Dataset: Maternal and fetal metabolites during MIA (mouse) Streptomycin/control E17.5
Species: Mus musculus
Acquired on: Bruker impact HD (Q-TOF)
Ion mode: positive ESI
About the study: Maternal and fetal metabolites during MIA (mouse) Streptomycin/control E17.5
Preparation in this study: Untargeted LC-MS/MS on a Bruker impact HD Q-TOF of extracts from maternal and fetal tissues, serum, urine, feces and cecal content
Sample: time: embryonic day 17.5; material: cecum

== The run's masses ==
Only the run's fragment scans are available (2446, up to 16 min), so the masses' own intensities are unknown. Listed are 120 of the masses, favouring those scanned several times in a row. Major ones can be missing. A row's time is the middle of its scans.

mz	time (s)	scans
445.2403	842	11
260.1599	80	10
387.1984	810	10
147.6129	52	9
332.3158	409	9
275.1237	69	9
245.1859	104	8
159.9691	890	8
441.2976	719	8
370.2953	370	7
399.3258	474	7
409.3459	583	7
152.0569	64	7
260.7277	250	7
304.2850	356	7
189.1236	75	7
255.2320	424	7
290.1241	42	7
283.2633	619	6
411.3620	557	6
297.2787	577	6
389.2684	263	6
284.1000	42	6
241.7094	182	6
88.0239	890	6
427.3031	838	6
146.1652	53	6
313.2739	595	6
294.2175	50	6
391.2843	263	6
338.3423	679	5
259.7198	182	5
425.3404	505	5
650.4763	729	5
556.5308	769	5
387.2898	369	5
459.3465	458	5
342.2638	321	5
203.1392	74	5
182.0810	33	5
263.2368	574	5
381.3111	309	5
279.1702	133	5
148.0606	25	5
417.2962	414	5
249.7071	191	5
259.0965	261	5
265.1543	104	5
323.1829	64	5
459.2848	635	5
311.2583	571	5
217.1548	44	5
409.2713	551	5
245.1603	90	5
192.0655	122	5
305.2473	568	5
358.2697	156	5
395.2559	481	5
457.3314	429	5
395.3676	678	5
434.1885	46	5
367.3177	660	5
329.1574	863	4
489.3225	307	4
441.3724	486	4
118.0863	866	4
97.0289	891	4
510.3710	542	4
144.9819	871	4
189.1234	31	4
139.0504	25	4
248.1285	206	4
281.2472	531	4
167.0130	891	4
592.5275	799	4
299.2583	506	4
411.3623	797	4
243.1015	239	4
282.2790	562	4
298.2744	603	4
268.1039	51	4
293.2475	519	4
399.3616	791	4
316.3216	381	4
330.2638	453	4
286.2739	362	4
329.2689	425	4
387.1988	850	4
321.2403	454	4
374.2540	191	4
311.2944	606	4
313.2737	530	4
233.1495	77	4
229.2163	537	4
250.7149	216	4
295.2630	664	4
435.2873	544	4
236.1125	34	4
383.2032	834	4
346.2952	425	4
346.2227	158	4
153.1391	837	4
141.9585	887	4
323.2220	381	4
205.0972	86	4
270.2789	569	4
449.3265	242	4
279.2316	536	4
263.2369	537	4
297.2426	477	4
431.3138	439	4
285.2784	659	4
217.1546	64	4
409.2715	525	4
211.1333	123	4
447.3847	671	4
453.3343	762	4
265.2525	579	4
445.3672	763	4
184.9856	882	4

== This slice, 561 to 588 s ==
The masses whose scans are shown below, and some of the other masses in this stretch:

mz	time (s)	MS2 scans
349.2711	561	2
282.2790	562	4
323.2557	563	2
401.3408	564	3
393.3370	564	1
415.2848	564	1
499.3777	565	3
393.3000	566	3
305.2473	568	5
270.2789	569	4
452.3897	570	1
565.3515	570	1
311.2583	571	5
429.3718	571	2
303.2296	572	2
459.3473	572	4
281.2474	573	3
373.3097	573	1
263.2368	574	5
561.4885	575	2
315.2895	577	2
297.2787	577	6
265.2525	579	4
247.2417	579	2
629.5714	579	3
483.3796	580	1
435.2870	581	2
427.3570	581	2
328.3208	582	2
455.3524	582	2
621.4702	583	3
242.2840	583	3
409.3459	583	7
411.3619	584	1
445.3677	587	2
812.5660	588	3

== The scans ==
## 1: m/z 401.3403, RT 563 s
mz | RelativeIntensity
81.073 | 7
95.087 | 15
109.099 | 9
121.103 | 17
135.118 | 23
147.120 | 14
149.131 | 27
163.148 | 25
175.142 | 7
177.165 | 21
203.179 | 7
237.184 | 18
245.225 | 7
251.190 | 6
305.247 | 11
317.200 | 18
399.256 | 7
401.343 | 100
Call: Best ion formula, uncertain: C27H45O2+.

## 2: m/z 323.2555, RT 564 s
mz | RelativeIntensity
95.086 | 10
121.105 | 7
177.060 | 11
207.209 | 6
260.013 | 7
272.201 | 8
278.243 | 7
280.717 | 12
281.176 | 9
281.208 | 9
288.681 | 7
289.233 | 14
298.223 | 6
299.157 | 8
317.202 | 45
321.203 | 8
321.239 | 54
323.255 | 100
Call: Fragments with one fitting formula: 95.086 C7H11+. No formula scored well. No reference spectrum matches.

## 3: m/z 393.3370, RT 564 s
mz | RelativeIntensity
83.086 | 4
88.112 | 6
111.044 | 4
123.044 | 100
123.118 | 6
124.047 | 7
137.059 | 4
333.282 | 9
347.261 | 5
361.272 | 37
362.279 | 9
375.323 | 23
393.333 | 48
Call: Fragments with one fitting formula: 123.044 C7H7O2+, 88.112 C5H14N+. No formula scored well. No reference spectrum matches.

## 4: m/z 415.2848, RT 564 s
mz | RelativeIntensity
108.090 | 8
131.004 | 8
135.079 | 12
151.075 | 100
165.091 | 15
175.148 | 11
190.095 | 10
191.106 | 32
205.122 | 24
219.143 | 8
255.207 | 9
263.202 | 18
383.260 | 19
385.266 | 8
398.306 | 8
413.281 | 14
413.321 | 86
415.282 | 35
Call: Best ion formula, uncertain: C26H39O4+.
Annotated peaks: 415.282: C26H39O4+ (precursor); 205.122: C13H17O2+; 191.106: C12H15O2+; 175.148: C13H19+; 165.091: C10H13O2+; 151.075: C9H11O2+

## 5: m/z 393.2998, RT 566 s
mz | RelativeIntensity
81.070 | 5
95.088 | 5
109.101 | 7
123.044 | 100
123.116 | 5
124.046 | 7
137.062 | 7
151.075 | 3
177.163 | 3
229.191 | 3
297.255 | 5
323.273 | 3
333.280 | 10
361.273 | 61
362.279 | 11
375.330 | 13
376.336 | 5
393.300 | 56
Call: Likely formula C24H40O4 ([M+H]+, ion C24H41O4+).
Annotated peaks: 393.300: C24H41O4+ (precursor); 361.273: C23H37O3+ loss of CH4O; 333.280: C22H37O2+ loss of C2H4O2; 123.116: C9H15+; 123.044: C7H7O2+; 109.101: C8H13+; 81.070: C6H9+
Possible structures for C24H40O4 [M+H]+ (probability): COC(=O)CCCCCCCCCCCCCCCCc1cc(O)cc(O)c1 (in silico): 0.13; something else: 0.87

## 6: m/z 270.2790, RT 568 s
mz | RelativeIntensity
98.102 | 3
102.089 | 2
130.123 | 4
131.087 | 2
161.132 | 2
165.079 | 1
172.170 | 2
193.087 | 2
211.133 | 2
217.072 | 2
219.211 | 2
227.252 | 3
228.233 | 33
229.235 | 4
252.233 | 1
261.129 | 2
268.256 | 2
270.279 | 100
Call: Likely formula C17H35NO ([M+H]+, ion C17H36NO+).
Annotated peaks: 270.279: C17H36NO+ (precursor); 228.233: C14H30NO+ loss of C3H6; 172.170: C10H22NO+ loss of C7H14; 130.123: C7H16NO+ loss of C10H20
Possible structures for C17H35NO [M+H]+ (probability): N-dodecylpentanamide, CCCCCCCCCCCCNC(=O)CCCC: 0.11; N-propyltetradecanamide, CCCCCCCCCCCCCC(=O)NCCC: 0.04; N-(propan-2-yl)tetradecanamide, CCCCCCCCCCCCCC(=O)NC(C)C: 0.03; something else: 0.82

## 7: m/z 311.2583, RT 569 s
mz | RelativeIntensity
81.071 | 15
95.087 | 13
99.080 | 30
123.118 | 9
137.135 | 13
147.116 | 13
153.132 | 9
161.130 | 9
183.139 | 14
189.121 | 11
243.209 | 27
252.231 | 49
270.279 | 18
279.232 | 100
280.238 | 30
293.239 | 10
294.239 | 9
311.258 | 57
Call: Ion formula C19H35O3+; adduct and structure open.
Annotated peaks: 311.258: C19H35O3+ (precursor); 279.232: C18H31O2+ loss of CH4O; 183.139: C11H19O2+ loss of C8H16O; 147.116: C11H15+; 123.118: C9H15+ loss of C10H20O3; 99.080: C6H11O+; 81.071: C6H9+

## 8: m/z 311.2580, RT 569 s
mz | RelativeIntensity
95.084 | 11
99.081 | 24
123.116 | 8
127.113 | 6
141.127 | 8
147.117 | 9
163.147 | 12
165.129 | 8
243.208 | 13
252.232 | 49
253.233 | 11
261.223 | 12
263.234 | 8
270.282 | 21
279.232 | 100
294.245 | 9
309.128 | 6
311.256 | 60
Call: Neutral losses: CH4O to 279.232. Fragments with one fitting formula: 99.081 C6H11O+. No formula scored well. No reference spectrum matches.

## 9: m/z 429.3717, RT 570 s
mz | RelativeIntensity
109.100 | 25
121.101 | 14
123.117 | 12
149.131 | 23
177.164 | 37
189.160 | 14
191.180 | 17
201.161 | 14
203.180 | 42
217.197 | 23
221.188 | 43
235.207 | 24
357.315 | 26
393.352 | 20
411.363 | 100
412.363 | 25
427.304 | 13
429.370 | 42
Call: Ion formula C29H49O2+; adduct and structure open. A better scan would help confirm this.
Annotated peaks: 429.370: C29H49O2+ (precursor); 411.363: C29H47O+ loss of H2O; 393.352: C29H45+ loss of 2 H2O; 357.315: C25H41O+ loss of C4H8O; 203.180: C15H23+; 191.180: C14H23+; 177.164: C13H21+; 123.117: C9H15+; 121.101: C9H13+; 109.100: C8H13+

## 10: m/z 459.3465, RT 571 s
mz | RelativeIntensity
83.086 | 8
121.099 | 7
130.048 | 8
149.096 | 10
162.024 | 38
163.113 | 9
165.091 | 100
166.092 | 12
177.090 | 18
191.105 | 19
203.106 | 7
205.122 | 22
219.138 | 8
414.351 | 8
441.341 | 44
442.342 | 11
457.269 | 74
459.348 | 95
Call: Likely formula C29H46O4 ([M+H]+, ion C29H47O4+).

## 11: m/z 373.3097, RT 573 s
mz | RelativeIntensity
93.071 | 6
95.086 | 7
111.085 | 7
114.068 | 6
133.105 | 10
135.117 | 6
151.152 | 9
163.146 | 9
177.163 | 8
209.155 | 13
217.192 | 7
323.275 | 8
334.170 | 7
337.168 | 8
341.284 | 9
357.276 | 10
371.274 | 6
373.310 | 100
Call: Best ion formula, uncertain: C25H41O2+.

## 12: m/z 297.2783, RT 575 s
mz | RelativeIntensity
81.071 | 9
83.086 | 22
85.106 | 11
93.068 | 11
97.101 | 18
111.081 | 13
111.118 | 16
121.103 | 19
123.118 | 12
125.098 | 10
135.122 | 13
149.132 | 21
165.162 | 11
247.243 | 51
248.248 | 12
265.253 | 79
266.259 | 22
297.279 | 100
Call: Likely formula C19H36O2 ([M+H]+, ion C19H37O2+). A better scan would help confirm this.
Annotated peaks: 297.279: C19H37O2+ (precursor); 265.253: C18H33O+ loss of CH4O; 149.132: C11H17+; 123.118: C9H15+ loss of C10H22O2; 111.118: C8H15+ loss of C11H22O2; 111.081: C7H11O+ loss of C12H26O; 97.101: C7H13+; 83.086: C6H11+; 81.071: C6H9+

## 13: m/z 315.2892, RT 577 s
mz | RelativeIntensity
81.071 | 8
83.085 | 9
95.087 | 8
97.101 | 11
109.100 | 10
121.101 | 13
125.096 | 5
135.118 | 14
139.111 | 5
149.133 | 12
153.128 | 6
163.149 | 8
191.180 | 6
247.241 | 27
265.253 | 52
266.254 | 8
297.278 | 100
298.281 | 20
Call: Likely formula C19H38O3 ([M+H]+, ion C19H39O3+). Class: Fatty Acyls.
Annotated peaks: 297.278: C19H37O2+ loss of H2O; 265.253: C18H33O+; 247.241: C18H31+; 163.149: C12H19+; 153.128: C10H17O+; 149.133: C11H17+; 139.111: C9H15O+; 135.118: C10H15+; 125.096: C8H13O+; 121.101: C9H13+; 109.100: C8H13+; 97.101: C7H13+; 83.085: C6H11+; 81.071: C6H9+

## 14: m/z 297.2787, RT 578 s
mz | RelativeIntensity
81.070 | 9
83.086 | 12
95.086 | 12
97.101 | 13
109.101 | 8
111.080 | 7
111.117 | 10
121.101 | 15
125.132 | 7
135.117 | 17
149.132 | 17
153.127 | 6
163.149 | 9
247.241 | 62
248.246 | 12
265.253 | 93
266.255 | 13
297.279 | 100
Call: Appears at about the same time as scan 13, and together they fit one molecule, C19H38O3, as [M+H]+ there and [M+H-H2O]+ here. The ion is then C19H37O2+.
Annotated peaks: 297.279: C19H37O2+ (precursor); 265.253: C18H33O+ loss of CH4O; 247.241: C18H31+; 163.149: C12H19+; 153.127: C10H17O+ loss of C9H20O; 149.132: C11H17+; 135.117: C10H15+; 125.132: C9H17+ loss of C10H20O2; 121.101: C9H13+; 111.117: C8H15+ loss of C11H22O2; 111.080: C7H11O+ loss of C12H26O; 109.101: C8H13+ loss of C11H24O2; 97.101: C7H13+; 95.086: C7H11+; 83.086: C6H11+; 81.070: C6H9+

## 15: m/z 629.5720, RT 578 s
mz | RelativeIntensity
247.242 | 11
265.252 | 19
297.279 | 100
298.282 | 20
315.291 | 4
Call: Appears at about the same time as scan 13, and the two masses fit one molecule, C19H38O3, as [M+H]+ there and [2M+H]+ here. That would make the ion C38H77O6+.
Annotated peaks: 297.279: C19H37O2+; 265.252: C18H33O+; 247.242: C18H31+

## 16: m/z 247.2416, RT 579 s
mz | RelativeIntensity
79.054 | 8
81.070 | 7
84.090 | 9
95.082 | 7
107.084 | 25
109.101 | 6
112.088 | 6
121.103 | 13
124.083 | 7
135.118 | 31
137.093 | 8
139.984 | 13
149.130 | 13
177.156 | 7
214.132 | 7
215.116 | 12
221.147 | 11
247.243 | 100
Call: Ion formula C18H31+; adduct and structure open.

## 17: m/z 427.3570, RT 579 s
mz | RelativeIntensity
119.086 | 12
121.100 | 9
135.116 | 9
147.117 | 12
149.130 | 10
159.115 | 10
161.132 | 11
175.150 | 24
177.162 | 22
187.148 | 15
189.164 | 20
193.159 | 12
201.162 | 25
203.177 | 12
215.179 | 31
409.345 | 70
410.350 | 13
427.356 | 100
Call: Ion formula C29H47O2+; adduct and structure open.
Annotated peaks: 427.356: C29H47O2+ (precursor); 409.345: C29H45O+ loss of H2O; 215.179: C16H23+; 193.159: C13H21O+; 189.164: C14H21+; 187.148: C14H19+; 161.132: C12H17+; 147.117: C11H15+; 135.116: C10H15+; 119.086: C9H11+

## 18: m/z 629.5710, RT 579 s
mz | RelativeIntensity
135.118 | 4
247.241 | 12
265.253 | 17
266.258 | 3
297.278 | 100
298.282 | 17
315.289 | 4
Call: Comes out with scan 13, and the two masses fit one molecule, C19H38O3, as [M+H]+ there and [2M+H]+ here. So this ion is probably C38H77O6+.
Annotated peaks: 297.278: C19H37O2+; 265.253: C18H33O+; 247.241: C18H31+; 135.118: C10H15+

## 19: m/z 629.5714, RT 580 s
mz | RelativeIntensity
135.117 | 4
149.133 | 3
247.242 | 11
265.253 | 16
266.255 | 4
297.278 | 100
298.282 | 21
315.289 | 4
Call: Appears at about the same time as scan 13, and together they fit one molecule, C19H38O3, as [M+H]+ there and [2M+H]+ here. So this ion is probably C38H77O6+.
Annotated peaks: 297.278: C19H37O2+; 265.253: C18H33O+; 247.242: C18H31+; 135.117: C10H15+

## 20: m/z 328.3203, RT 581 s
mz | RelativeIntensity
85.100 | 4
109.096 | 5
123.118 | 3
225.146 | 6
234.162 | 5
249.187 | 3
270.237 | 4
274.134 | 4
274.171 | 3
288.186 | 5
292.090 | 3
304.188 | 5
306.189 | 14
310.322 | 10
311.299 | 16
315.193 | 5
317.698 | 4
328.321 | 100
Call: Best ion formula, uncertain: C20H42NO2+.

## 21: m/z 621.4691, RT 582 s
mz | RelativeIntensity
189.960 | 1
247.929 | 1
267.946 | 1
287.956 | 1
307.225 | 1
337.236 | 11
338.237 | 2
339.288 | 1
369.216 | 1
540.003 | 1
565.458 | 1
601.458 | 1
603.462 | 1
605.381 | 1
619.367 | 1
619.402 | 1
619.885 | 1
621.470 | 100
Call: Best ion formula, uncertain: C35H66NaO7+.
Annotated peaks: 621.470: C35H66NaO7+ (precursor); 603.462: C35H64NaO6+ loss of H2O; 337.236: C18H34NaO4+; 307.225: C17H32NaO3+

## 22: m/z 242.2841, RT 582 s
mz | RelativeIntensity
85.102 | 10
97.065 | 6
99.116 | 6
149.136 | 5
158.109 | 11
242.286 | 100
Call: Ion formula C16H36N+; adduct and structure open.

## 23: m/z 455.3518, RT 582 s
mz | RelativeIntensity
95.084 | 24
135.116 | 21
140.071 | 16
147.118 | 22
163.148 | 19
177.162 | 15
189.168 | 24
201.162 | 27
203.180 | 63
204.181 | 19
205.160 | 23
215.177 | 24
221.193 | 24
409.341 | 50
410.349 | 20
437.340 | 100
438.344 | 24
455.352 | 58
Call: Ion formula C30H47O3+; adduct and structure open.

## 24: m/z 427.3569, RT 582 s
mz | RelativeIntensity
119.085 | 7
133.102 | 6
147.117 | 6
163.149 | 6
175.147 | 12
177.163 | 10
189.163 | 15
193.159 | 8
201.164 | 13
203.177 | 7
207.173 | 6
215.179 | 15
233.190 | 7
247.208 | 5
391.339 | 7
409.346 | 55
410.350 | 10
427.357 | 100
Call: Ion formula C29H47O2+; adduct and structure open.
Annotated peaks: 427.357: C29H47O2+ (precursor); 409.346: C29H45O+ loss of H2O; 233.190: C16H25O+ loss of C13H22O; 215.179: C16H23+; 201.164: C15H21+; 193.159: C13H21O+; 189.163: C14H21+; 177.163: C13H21+; 163.149: C12H19+; 147.117: C11H15+; 133.102: C10H13+; 119.085: C9H11+

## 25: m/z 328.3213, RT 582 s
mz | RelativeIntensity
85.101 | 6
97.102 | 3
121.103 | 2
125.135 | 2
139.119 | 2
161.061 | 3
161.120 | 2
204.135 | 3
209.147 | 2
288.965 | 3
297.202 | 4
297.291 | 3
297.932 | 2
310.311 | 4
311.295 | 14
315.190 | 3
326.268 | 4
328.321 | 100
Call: Ion formula C20H42NO2+; adduct and structure open.

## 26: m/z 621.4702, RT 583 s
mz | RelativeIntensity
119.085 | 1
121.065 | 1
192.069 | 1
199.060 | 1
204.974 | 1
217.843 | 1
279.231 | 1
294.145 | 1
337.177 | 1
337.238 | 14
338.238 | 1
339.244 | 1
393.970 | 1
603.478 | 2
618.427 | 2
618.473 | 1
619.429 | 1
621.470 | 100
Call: Best ion formula, uncertain: C35H66NaO7+. A better scan would help confirm this.
Annotated peaks: 621.470: C35H66NaO7+ (precursor); 337.238: C20H33O4+; 279.231: C18H31O2+; 199.060: C9H11O5+; 121.065: C8H9O+; 119.085: C9H11+

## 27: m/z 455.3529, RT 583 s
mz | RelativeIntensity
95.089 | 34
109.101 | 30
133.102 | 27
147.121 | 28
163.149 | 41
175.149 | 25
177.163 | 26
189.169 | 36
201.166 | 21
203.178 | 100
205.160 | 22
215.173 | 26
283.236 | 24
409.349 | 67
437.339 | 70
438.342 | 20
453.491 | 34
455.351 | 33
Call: Ion formula C30H47O3+; adduct and structure open.

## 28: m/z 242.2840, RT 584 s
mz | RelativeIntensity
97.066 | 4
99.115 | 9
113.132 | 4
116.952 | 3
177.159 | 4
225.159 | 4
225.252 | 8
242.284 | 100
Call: Ion formula C16H36N+; adduct and structure open.

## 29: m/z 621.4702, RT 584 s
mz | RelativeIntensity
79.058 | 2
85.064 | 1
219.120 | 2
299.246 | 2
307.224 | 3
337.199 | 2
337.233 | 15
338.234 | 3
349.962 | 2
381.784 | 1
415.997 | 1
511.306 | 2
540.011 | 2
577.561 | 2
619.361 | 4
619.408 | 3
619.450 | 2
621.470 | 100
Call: Best ion formula, uncertain: C35H66NaO7+. A better scan would help confirm this.

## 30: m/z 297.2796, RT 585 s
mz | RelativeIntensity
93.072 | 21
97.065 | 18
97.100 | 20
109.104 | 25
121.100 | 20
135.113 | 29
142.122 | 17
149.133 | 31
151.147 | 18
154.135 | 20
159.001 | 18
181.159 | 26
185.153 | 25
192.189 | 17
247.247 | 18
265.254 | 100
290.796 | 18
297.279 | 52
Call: Elutes with scan 13, and together they fit one molecule, C19H38O3, as [M+H]+ there and [M+H-H2O]+ here. The ion is then C19H37O2+.

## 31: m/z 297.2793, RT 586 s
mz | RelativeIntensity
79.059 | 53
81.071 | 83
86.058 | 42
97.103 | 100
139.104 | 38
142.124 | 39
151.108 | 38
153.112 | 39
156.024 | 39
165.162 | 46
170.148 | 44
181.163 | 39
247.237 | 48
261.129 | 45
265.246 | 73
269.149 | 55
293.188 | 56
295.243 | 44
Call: Elutes with scan 13, and together they fit one molecule, C19H38O3, as [M+H]+ there and [M+H-H2O]+ here. So this ion is probably C19H37O2+.

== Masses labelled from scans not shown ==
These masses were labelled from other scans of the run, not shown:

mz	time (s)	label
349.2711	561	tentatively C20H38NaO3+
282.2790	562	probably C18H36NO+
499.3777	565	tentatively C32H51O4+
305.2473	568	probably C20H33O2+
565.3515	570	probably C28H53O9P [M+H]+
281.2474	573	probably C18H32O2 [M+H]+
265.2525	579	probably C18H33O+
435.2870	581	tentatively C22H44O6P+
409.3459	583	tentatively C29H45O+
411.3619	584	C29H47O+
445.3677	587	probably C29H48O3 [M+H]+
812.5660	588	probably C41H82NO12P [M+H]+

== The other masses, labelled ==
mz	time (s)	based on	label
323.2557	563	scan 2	unknown
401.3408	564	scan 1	tentatively C27H45O2+
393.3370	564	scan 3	unknown
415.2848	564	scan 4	tentatively C26H39O4+
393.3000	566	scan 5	probably C24H40O4 [M+H]+
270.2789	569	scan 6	probably C17H35NO [M+H]+
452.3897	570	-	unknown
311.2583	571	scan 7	C19H35O3+
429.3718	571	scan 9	probably C29H49O2+
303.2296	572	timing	probably [M+Na]+ of the molecule that gives 281.2474 (C18H32O2)
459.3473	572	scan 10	probably C29H46O4 [M+H]+
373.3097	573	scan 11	tentatively C25H41O2+
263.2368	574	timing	probably [M+H-H2O]+ of the molecule that gives 281.2474 (C18H32O2)
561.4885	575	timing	probably [2M+H]+ of the molecule that gives 281.2474 (C18H32O2)
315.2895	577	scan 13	probably C19H38O3 [M+H]+
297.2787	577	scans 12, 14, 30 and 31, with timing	probably [M+H-H2O]+ of the molecule that gives 315.2895 (C19H38O3)
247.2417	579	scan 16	probably C18H31+
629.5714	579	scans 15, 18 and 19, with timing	probably [2M+H]+ of the molecule that gives 315.2895 (C19H38O3)
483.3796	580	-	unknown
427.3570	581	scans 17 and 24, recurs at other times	C29H47O2+ (perhaps background, or a peak's tail)
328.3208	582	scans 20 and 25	tentatively C20H42NO2+
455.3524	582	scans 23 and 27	probably C30H47O3+
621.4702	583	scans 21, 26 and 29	tentatively C35H66NaO7+
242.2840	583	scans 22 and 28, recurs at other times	probably C16H36N+ (perhaps background, or a peak's tail)

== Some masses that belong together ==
- At 573 s, 4 masses probably come from one molecule, C18H32O2: 281.2474 [M+H]+, 303.2296 [M+Na]+, 263.2368 [M+H-H2O]+ and 561.4885 [2M+H]+.
- At 577 s, 3 masses probably come from one molecule, C19H38O3: 315.2895 [M+H]+, 297.2787 [M+H-H2O]+ and 629.5714 [2M+H]+.